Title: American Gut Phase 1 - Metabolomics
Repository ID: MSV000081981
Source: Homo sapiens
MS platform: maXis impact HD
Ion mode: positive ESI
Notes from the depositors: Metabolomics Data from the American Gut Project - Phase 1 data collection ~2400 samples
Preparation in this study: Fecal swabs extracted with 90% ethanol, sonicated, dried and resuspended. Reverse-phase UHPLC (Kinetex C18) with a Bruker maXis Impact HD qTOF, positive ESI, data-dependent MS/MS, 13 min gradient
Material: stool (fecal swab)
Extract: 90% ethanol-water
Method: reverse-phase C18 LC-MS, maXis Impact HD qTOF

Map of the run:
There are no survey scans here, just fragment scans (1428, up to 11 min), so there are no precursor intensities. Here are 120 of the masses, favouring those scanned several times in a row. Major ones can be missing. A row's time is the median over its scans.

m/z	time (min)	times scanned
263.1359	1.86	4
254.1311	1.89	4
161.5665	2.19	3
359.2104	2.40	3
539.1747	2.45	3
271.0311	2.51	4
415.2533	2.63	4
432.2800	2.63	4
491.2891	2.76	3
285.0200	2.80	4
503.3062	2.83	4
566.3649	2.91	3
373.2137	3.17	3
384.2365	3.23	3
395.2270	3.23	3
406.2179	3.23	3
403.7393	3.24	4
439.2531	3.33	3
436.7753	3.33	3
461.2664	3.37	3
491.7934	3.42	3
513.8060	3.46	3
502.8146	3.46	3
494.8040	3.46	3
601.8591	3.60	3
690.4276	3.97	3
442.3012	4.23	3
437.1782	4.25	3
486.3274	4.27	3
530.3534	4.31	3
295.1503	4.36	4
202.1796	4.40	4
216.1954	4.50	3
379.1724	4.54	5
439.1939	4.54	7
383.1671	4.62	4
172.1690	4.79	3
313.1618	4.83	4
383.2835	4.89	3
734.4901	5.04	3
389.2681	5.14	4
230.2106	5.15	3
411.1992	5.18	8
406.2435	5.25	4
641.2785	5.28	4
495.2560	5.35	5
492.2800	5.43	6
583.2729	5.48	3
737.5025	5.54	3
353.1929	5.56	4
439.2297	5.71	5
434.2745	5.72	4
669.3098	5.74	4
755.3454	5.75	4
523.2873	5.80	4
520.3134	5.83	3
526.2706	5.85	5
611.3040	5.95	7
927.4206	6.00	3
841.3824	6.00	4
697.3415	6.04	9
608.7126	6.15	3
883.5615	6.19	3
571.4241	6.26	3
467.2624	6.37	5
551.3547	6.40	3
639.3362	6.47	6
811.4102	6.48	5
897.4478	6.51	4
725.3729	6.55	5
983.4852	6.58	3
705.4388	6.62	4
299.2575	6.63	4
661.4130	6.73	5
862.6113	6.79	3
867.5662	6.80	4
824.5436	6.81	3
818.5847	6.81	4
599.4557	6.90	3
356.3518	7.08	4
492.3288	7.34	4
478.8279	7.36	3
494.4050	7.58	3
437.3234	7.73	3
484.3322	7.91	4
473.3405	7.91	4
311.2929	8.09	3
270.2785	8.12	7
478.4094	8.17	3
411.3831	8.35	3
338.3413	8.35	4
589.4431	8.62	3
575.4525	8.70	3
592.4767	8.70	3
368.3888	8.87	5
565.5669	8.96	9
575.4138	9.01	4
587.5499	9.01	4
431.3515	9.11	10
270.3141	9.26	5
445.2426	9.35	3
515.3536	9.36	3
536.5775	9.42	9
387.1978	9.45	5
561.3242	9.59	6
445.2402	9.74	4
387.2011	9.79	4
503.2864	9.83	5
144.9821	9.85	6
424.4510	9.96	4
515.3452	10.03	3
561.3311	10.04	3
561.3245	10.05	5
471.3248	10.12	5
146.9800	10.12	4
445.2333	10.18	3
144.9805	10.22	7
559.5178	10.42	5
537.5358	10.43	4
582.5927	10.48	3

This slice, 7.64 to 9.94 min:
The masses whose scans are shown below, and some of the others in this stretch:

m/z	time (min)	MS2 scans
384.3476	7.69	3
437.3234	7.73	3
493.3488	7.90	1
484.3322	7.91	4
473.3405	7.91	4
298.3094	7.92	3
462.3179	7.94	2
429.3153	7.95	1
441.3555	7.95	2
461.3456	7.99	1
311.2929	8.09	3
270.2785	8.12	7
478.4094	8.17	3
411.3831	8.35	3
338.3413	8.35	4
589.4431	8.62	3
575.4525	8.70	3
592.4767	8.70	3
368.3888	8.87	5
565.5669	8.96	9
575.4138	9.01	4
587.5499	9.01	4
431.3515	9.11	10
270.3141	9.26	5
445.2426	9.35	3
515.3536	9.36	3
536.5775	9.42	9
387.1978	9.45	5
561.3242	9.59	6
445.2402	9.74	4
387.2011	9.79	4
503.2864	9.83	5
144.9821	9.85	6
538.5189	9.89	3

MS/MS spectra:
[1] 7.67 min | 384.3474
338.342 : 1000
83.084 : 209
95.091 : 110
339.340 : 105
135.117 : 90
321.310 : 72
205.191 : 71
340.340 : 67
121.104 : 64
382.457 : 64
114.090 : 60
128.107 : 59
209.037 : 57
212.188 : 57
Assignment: Ion formula C23H46NO3+; adduct and structure open.
Fragment ions: 114.090: C6H12NO+; 128.107: C7H14NO+; 135.117: C10H15+; 338.342: C22H44NO+

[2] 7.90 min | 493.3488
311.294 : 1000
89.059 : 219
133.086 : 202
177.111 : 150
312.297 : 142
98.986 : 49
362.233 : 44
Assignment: Fragments with one fitting formula: 133.086 C6H13O3+, 89.059 C4H9O2+. No formula scored well. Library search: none.

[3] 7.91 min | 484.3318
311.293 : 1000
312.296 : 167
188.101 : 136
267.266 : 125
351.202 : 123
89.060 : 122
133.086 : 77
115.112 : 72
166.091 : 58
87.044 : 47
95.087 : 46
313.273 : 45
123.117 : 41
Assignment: Fragments with one fitting formula: 133.086 C6H13O3+, 89.060 C4H9O2+. No formula scored well. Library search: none.

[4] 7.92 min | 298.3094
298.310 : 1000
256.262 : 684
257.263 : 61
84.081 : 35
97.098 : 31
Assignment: Ion C19H40NO+, likely [M+H]+ of C19H39NO; structure open. This scan alone may not settle the call.
Chance of each structure for C19H39NO [M+H]+: 0.25 Hexadecanoic acid propylamide, CCCCCCCCCCCCCCCC(=O)NCCC; 0.03 Palmitoylisopropylamide, CCCCCCCCCCCCCCCC(=O)NC(C)C; 0.72 not listed
Fragment ions: 84.081: C5H10N+; 256.262: C16H34NO+; 298.310: C19H40NO+ (precursor)

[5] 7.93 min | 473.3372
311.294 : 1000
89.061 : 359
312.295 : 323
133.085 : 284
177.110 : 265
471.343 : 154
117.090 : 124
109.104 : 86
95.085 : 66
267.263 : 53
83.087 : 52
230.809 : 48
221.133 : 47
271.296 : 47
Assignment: Ion formula probably C31H46NaO2+. This scan alone may not settle the call.

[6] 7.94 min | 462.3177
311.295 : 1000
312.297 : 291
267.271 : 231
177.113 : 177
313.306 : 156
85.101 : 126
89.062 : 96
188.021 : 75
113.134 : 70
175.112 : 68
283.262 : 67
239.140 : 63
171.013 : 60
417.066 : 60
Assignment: Fragments with one fitting formula: 85.101 C6H13+. No formula scored well. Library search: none.

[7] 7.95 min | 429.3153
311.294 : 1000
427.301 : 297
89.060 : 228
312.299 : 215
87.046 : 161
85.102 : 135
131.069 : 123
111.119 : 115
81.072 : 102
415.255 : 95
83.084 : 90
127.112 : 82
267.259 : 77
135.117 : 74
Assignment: Fragments with one fitting formula: 135.117 C10H15+, 127.112 C8H15O+, 89.060 C4H9O2+. No formula scored well. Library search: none.

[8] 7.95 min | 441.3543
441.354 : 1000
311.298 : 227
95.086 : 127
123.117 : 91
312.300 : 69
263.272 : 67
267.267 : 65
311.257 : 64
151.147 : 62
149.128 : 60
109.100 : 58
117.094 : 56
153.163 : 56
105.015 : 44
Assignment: Ion formula probably C26H49O5+. This scan alone may not settle the call.

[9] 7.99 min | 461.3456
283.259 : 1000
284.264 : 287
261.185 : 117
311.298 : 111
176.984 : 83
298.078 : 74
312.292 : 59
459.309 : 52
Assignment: Ion formula probably C25H49O7+. This scan alone may not settle the call. Much of the strong signal is not assigned to this ion.

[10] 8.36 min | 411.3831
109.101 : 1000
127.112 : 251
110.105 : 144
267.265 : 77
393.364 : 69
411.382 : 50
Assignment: Ion formula C26H51O3+; adduct and structure open. Class: Fatty Acyls.
Fragment ions: 109.101: C8H13+; 127.112: C8H15O+; 411.382: C26H51O3+ (precursor)

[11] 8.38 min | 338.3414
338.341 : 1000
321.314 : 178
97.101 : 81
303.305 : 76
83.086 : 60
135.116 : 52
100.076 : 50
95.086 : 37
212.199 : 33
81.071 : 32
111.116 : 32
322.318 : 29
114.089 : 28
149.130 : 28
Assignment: FA 22:1 amide, C22H43NO, [M+H]+ (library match). Double-bond position and branching are not determined. Class: fatty acid amide.
Fragment ions: 81.071: C6H9+; 83.086: C6H11+; 95.086: C7H11+; 97.101: C7H13+; 100.076: C5H10NO+; 111.116: C8H15+; 135.116: C10H15+; 212.199: C13H26NO+; 303.305: C22H39+; 321.314: C22H41O+; 338.341: C22H44NO+ (precursor)

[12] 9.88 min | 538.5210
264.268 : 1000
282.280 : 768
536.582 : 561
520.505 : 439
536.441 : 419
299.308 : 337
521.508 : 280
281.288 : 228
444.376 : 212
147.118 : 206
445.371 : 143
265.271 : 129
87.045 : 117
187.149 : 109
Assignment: Fragments are those of a ceramide. Mass fits Cer 18:1;O2/16:0, C34H67NO3, as [M+H]+.
Fragment ions: 87.045: C4H7O2+; 147.118: C11H15+; 264.268: C18H34N+; 282.280: C18H36NO+; 520.505: C34H66NO2+

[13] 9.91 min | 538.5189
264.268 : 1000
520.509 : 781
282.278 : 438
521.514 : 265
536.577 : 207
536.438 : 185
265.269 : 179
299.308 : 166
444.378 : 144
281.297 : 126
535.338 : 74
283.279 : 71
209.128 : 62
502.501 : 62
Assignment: Fragments are those of a ceramide. Mass fits Cer 18:1;O2/16:0, C34H67NO3, as [M+H]+.
Fragment ions: 264.268: C18H34N+; 282.278: C18H36NO+; 520.509: C34H66NO2+

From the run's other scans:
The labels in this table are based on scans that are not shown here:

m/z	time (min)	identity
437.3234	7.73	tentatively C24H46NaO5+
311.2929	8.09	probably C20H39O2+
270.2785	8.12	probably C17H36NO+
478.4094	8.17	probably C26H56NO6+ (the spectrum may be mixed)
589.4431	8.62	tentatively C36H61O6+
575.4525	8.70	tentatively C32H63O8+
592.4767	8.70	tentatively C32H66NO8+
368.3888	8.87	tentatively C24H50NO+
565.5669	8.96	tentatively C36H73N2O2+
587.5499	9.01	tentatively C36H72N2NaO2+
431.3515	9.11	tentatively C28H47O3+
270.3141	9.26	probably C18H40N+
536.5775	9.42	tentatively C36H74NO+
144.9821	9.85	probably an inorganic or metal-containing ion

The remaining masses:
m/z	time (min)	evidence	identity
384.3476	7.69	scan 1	C23H46NO3+
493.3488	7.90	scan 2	unknown
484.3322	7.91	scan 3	unknown
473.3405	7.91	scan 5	tentatively C31H46NaO2+
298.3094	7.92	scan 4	probably C19H39NO [M+H]+
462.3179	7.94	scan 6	unknown
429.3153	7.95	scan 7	unknown
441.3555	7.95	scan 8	tentatively C26H49O5+
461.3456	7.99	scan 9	tentatively C25H49O7+ (the spectrum may be mixed)
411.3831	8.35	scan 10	C26H51O3+
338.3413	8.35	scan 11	putatively FA 22:1 amide, C22H43NO [M+H]+, usually a lab contaminant
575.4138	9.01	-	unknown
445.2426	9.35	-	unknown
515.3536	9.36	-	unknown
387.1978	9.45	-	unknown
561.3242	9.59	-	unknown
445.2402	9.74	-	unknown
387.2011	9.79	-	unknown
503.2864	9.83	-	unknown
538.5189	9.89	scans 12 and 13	Cer 18:1;O2/16:0, C34H67NO3 [M+H]+